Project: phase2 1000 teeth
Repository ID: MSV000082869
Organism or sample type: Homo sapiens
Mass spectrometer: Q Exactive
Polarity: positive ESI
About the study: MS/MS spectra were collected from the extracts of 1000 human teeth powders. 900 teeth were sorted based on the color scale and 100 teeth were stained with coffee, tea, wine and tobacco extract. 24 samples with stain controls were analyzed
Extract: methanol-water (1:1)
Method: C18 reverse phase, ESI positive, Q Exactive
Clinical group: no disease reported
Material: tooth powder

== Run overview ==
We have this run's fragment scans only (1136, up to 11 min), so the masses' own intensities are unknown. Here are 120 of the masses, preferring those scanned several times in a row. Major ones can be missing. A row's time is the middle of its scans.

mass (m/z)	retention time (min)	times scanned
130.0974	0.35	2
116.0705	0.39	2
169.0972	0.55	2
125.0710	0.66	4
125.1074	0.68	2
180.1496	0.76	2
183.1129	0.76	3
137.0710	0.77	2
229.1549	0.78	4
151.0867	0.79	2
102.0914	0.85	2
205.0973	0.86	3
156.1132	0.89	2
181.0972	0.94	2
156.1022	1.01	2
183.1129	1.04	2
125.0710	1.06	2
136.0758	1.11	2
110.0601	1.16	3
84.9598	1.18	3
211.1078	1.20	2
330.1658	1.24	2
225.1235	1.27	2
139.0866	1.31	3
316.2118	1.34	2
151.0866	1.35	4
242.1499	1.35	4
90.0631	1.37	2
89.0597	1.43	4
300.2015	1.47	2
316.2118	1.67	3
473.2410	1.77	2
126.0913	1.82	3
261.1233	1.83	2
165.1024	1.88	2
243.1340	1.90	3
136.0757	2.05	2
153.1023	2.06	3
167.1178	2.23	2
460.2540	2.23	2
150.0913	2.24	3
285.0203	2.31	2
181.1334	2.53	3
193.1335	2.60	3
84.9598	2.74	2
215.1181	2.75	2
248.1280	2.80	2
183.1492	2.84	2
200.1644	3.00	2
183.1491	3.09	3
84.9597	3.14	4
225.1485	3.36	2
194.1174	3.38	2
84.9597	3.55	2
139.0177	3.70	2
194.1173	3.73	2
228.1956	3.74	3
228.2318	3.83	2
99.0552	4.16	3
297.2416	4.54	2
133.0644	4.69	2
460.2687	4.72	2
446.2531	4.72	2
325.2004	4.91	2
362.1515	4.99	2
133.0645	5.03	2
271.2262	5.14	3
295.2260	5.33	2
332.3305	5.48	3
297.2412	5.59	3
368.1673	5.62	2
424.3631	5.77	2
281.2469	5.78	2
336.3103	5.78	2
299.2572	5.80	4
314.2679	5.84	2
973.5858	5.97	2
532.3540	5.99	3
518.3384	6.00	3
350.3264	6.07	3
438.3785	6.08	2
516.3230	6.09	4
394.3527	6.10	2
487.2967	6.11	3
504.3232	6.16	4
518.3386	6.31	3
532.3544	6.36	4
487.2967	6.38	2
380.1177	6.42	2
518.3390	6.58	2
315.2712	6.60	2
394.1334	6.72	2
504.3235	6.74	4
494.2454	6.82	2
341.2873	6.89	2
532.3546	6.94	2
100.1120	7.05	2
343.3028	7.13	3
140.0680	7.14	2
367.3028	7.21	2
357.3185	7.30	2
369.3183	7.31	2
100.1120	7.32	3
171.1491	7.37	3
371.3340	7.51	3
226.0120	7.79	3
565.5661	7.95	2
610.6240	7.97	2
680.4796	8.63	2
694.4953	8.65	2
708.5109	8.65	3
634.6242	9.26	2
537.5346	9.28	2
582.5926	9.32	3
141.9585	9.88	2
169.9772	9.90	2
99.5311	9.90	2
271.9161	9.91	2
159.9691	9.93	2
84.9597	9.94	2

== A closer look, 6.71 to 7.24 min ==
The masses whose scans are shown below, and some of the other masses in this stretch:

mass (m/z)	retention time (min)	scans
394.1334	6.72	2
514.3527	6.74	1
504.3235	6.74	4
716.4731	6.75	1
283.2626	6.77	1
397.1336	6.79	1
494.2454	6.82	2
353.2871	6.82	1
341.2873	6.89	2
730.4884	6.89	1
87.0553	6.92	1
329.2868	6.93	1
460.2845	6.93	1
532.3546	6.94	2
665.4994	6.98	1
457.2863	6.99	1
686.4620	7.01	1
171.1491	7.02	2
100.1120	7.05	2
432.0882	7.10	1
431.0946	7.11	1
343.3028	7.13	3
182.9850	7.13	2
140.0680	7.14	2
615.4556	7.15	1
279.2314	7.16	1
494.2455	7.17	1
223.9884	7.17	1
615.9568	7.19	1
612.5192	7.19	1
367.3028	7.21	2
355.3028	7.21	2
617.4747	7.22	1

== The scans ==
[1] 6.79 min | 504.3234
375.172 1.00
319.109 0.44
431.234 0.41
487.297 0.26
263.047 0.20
[M+NH4]+ of C29H43O4P; best candidate, uncertain: CC(C)(C)c1cc2c(c(C(C)(C)C)c1)OP(=O)(O)Oc1c(cc(C(C)(C)C)cc1C(C)(C)C)C2.
Assigned peaks: m/z 263.047 C13H12O4P+; m/z 319.109 C17H20O4P+; m/z 375.172 C21H28O4P+; m/z 431.234 C25H36O4P+ loss of C4H11N; m/z 487.297 C29H44O4P+ loss of NH3
Structure candidates for C29H43O4P [M+NH4]+, most likely first: CC(C)(C)c1cc2c(c(C(C)(C)C)c1)OP(=O)(O)Oc1c(cc(C(C)(C)C)cc1C(C)(C)C)C2 (0.63); none of these (0.37)

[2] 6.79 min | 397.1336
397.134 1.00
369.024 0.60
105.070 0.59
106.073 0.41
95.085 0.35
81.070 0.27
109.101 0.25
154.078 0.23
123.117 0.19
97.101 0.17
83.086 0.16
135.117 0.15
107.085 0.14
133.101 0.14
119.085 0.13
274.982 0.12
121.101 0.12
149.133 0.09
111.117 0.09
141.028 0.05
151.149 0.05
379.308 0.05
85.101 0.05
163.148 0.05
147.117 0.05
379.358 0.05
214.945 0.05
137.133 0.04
Fragments with one fitting formula: 163.148 C12H19+, 151.149 C11H19+, 149.133 C11H17+, 147.117 C11H15+, 137.133 C10H17+, 135.117 C10H15+, 133.101 C10H13+, 123.117 C9H15+, 121.101 C9H13+, 119.085 C9H11+, 111.117 C8H15+, 109.101 C8H13+, 107.085 C8H11+, 105.070 C8H9+, 97.101 C7H13+, 95.085 C7H11+, 85.101 C6H13+, 83.086 C6H11+, 81.070 C6H9+.

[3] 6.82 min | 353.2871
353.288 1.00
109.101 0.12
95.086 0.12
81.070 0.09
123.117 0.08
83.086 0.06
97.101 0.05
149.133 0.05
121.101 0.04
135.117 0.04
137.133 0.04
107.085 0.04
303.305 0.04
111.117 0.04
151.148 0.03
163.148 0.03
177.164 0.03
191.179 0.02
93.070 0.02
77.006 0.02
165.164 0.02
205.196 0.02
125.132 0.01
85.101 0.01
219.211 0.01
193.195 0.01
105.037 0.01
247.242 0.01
Fragments with one fitting formula: 165.164 C12H21+, 163.148 C12H19+, 151.148 C11H19+, 149.133 C11H17+, 137.133 C10H17+, 135.117 C10H15+, 125.132 C9H17+, 123.117 C9H15+, 121.101 C9H13+, 111.117 C8H15+, 109.101 C8H13+, 107.085 C8H11+, 97.101 C7H13+, 95.086 C7H11+, 93.070 C7H9+, 85.101 C6H13+, 83.086 C6H11+, 81.070 C6H9+. Formula candidates: C22H41OS+ 0.43.

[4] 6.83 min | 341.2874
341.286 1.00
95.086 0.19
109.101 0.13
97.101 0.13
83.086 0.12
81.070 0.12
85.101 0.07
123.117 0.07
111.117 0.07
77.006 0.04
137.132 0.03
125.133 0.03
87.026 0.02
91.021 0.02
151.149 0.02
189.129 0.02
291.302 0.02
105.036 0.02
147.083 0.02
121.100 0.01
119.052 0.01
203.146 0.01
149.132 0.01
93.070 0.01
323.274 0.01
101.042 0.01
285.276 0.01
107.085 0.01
Fragments with one fitting formula: 151.149 C11H19+, 137.132 C10H17+, 125.133 C9H17+, 123.117 C9H15+, 121.100 C9H13+, 111.117 C8H15+, 109.101 C8H13+, 107.085 C8H11+, 97.101 C7H13+, 95.086 C7H11+, 93.070 C7H9+, 85.101 C6H13+, 83.086 C6H11+, 81.070 C6H9+. Formula candidates: C21H41OS+ 0.27.

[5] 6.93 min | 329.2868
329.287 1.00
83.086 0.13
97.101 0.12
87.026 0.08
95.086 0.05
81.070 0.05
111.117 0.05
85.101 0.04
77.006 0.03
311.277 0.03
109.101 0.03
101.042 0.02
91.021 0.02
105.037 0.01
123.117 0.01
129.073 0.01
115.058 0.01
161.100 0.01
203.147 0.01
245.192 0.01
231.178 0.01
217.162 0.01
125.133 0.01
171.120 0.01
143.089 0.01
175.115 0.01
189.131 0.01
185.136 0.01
Likely formula C20H40OS ([M+H]+, ion C20H41OS+).
Assigned peaks: m/z 77.006 C2H5OS+; m/z 81.070 C6H9+; m/z 83.086 C6H11+; m/z 85.101 C6H13+; m/z 87.026 C4H7S+; m/z 91.021 C3H7OS+; m/z 95.086 C7H11+; m/z 97.101 C7H13+; m/z 101.042 C5H9S+; m/z 105.037 C4H9OS+; m/z 109.101 C8H13+; m/z 111.117 C8H15+; m/z 115.058 C6H11S+; m/z 123.117 C9H15+; m/z 125.133 C9H17+; m/z 129.073 C7H13S+; m/z 143.089 C8H15S+; m/z 161.100 C8H17OS+; m/z 171.120 C10H19S+; m/z 175.115 C9H19OS+; m/z 185.136 C11H21S+; m/z 189.131 C10H21OS+; m/z 203.147 C11H23OS+; m/z 217.162 C12H25OS+; m/z 231.178 C13H27OS+ loss of C7H14; m/z 245.192 C14H29OS+ loss of C6H12; m/z 311.277 C20H39S+ loss of H2O; m/z 329.287 C20H41OS+ (precursor)

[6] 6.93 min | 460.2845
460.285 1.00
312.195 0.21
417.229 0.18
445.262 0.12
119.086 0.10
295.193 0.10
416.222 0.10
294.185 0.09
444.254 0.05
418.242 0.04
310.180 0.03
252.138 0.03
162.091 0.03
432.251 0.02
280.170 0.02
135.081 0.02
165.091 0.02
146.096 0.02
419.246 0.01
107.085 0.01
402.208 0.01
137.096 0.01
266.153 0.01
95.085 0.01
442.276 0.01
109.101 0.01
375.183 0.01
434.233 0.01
Tentative composition C30H38NO3+. This scan alone may not settle the call.
Assigned peaks: m/z 107.085 C8H11+; m/z 119.086 C9H11+; m/z 135.081 C9H11O+; m/z 137.096 C9H13O+; m/z 146.096 C10H12N+; m/z 162.091 C10H12NO+; m/z 165.091 C10H13O2+; m/z 252.138 C17H18NO+; m/z 266.153 C18H20NO+; m/z 280.170 C19H22NO+; m/z 294.185 C20H24NO+; m/z 295.193 C20H25NO+•; m/z 310.180 C20H24NO2+; m/z 312.195 C20H26NO2+; m/z 402.208 C26H28NO3+ loss of C4H10; m/z 416.222 C27H30NO3+ loss of C3H8; m/z 417.229 C27H31NO3+•; m/z 432.251 C28H34NO3+ loss of C2H4; m/z 444.254 C29H34NO3+ loss of CH4; m/z 445.262 C29H35NO3+•; m/z 460.285 C30H38NO3+ (precursor)

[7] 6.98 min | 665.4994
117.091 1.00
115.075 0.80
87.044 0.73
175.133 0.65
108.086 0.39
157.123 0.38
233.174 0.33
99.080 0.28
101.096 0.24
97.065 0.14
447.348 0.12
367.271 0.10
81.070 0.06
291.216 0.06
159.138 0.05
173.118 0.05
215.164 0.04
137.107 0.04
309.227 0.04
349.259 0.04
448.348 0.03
Formula candidates: C39H69O8+ 0.58. Top candidate: [M+H]+ of C39H68O8. Under C39H69O8+: fragments: 447.348 C28H47O4+, 291.216 C15H31O5+, 233.174 C12H25O4+, 215.164 C12H23O3+, 175.133 C9H19O3+, 173.118 C9H17O3+, 159.138 C9H19O2+, 157.123 C9H17O2+, 117.091 C6H13O2+, 115.075 C6H11O2+, 101.096 C6H13O+, 99.080 C6H11O+, 97.065 C6H9O+, 87.044 C4H7O2+, 81.070 C6H9+.

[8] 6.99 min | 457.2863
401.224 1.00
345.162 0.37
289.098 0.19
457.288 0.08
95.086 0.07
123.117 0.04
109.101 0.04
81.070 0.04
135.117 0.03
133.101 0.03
Tentative composition C28H42O3P+.
Assigned peaks: m/z 95.086 C7H11+; m/z 109.101 C8H13+; m/z 123.117 C9H15+; m/z 289.098 C16H18O3P+; m/z 345.162 C20H26O3P+; m/z 401.224 C24H34O3P+ loss of C4H8; m/z 457.288 C28H42O3P+ (precursor)
Structure candidates for C28H41O3P [M+H]+, most likely first: CC(C)(C)c1cc(C(C)(C)C)c2op(O)oc3c(C(C)(C)C)cc(C(C)(C)C)cc3c2c1 (0.27); none of these (0.73)

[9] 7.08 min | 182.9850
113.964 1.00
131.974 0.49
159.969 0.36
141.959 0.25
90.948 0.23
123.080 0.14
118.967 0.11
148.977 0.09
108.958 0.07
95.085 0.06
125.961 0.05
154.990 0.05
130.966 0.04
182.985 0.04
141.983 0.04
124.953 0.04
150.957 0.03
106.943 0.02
Reads as inorganic or metal-containing ion.

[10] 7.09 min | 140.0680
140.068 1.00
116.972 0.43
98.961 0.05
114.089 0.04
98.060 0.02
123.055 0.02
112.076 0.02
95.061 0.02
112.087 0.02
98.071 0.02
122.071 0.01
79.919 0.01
Reads as inorganic or metal-containing ion. This scan alone may not settle the call.

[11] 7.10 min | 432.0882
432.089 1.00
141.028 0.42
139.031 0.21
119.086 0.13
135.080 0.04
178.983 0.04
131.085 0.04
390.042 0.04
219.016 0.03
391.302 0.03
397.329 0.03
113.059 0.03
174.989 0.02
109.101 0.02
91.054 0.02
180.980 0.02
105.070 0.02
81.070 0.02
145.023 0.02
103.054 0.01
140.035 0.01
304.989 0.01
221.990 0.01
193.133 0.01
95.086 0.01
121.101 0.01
Fragments with one fitting formula: 131.085 C10H11+, 119.086 C9H11+, 109.101 C8H13+, 91.054 C7H7+.

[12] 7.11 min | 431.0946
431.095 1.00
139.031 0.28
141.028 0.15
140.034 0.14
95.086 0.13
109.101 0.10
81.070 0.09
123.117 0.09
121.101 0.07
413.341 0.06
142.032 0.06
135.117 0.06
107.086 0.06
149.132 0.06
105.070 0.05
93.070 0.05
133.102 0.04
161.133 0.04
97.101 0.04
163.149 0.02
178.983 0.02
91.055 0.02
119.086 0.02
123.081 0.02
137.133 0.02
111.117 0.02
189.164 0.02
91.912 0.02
Tentative composition C19H20NaO10+. This scan alone may not settle the call.
Assigned peaks: m/z 81.070 C6H9+; m/z 91.055 C7H7+; m/z 93.070 C7H9+; m/z 95.086 C7H11+; m/z 97.101 C7H13+; m/z 105.070 C8H9+; m/z 107.086 C8H11+; m/z 109.101 C8H13+; m/z 111.117 C8H15+; m/z 119.086 C9H11+; m/z 121.101 C9H13+; m/z 123.081 C8H11O+; m/z 123.117 C9H15+; m/z 133.102 C10H13+; m/z 135.117 C10H15+; m/z 149.132 C11H17+; m/z 161.133 C12H17+; m/z 178.983 C4H3O8+; m/z 431.095 C19H20NaO10+ (precursor)

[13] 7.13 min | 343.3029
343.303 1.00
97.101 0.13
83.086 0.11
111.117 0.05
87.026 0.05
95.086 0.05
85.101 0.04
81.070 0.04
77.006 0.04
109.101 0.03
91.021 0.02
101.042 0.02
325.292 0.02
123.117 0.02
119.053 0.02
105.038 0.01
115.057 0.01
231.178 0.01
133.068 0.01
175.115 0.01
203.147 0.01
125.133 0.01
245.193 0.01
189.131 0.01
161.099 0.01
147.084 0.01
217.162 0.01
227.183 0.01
Losses from the precursor: H2O to 325.292. Formula candidates: C21H43OS+ 0.64. Top candidate: [M+H]+ of C21H42OS. Under C21H43OS+: assigned ions: 325.292 C21H41S+, 245.193 C14H29OS+, 231.178 C13H27OS+, 227.183 C14H27S+, 217.162 C12H25OS+, 203.147 C11H23OS+, 189.131 C10H21OS+, 175.115 C9H19OS+, 161.099 C8H17OS+, 147.084 C7H15OS+, 133.068 C6H13OS+, 125.133 C9H17+, 123.117 C9H15+, 119.053 C5H11OS+, 115.057 C6H11S+, 111.117 C8H15+, 109.101 C8H13+, 105.038 C4H9OS+, 101.042 C5H9S+, 97.101 C7H13+, 95.086 C7H11+, 91.021 C3H7OS+, 87.026 C4H7S+, 85.101 C6H13+, 83.086 C6H11+, 81.070 C6H9+, 77.006 C2H5OS+.

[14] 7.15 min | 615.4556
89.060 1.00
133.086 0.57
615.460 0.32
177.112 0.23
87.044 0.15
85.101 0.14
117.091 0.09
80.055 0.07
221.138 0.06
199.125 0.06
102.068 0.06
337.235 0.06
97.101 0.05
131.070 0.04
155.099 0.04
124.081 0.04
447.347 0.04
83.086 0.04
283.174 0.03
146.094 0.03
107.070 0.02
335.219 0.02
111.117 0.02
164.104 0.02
Tentative composition C36H64NaO6+. This scan alone may not settle the call.
Assigned peaks: m/z 85.101 C6H13+; m/z 87.044 C4H7O2+; m/z 97.101 C7H13+; m/z 117.091 C6H13O2+; m/z 131.070 C6H11O3+; m/z 337.235 C18H34NaO4+; m/z 615.460 C36H64NaO6+ (precursor)

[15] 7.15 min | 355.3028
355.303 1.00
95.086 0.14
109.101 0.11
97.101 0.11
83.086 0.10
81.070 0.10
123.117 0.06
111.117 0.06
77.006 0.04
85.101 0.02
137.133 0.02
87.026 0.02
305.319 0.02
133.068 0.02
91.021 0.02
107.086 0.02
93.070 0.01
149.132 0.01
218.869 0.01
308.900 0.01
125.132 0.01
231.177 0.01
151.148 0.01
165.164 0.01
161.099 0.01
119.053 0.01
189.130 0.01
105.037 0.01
Formula candidates: C22H43OS+ 0.54. Under C22H43OS+: peaks explained: 305.319 C22H41+, 231.177 C13H27OS+, 189.130 C10H21OS+, 165.164 C12H21+, 161.099 C8H17OS+, 151.148 C11H19+, 149.132 C11H17+, 137.133 C10H17+, 133.068 C6H13OS+, 125.132 C9H17+, 123.117 C9H15+, 119.053 C5H11OS+, 111.117 C8H15+, 109.101 C8H13+, 107.086 C8H11+, 105.037 C4H9OS+, 97.101 C7H13+, 95.086 C7H11+, 93.070 C7H9+, 91.021 C3H7OS+, 87.026 C4H7S+, 85.101 C6H13+, 83.086 C6H11+, 81.070 C6H9+, 77.006 C2H5OS+.

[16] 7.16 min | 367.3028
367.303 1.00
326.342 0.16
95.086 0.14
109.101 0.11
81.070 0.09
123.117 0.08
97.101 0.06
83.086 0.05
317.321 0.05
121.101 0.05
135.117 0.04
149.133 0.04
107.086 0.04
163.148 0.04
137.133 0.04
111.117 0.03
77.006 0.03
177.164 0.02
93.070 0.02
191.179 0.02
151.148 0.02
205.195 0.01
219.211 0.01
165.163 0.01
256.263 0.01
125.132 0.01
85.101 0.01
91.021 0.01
Fragments with one fitting formula: 165.163 C12H21+, 163.148 C12H19+, 151.148 C11H19+, 149.133 C11H17+, 137.133 C10H17+, 135.117 C10H15+, 125.132 C9H17+, 123.117 C9H15+, 121.101 C9H13+, 111.117 C8H15+, 109.101 C8H13+, 107.086 C8H11+, 97.101 C7H13+, 95.086 C7H11+, 93.070 C7H9+, 85.101 C6H13+, 83.086 C6H11+, 81.070 C6H9+.

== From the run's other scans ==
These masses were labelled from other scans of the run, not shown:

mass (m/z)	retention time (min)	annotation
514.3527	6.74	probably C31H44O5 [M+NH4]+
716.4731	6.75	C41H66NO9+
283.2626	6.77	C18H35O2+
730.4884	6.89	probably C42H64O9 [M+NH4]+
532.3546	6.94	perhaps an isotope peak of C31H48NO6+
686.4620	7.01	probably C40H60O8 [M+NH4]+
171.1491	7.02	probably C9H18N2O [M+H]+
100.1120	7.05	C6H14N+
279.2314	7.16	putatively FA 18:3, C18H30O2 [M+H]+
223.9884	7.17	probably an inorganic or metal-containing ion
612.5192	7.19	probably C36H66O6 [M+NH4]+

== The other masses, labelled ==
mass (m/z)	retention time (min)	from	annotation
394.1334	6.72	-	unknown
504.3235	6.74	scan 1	tentatively CC(C)(C)c1cc2c(c(C(C)(C)C)c1)OP(=O)(O)Oc1c(cc(C(C)(C)C)cc1C(C)(C)C)C2, C29H43O4P [M+NH4]+, usually a lab contaminant
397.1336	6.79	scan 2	unknown
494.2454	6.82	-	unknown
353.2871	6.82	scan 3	unknown
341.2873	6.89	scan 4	unknown
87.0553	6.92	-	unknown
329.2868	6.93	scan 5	probably C20H40OS [M+H]+
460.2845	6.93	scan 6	tentatively C30H38NO3+
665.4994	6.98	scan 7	unknown
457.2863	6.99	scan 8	tentatively C28H42O3P+
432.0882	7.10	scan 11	unknown
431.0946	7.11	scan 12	tentatively C19H20NaO10+
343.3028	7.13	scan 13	unknown
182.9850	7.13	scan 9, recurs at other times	probably an inorganic or metal-containing ion (perhaps background, or a peak's tail)
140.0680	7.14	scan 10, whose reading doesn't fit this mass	unknown
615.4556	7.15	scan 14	tentatively C36H64NaO6+
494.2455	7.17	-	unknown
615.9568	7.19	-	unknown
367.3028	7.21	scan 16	unknown
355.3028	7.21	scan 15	unknown
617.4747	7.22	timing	probably [M+Na]+ of the molecule that gives 612.5192 (C36H66O6)

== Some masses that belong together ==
- At 7.19 min, 2 masses probably come from one molecule, C36H66O6: 612.5192 [M+NH4]+ and 617.4747 [M+Na]+.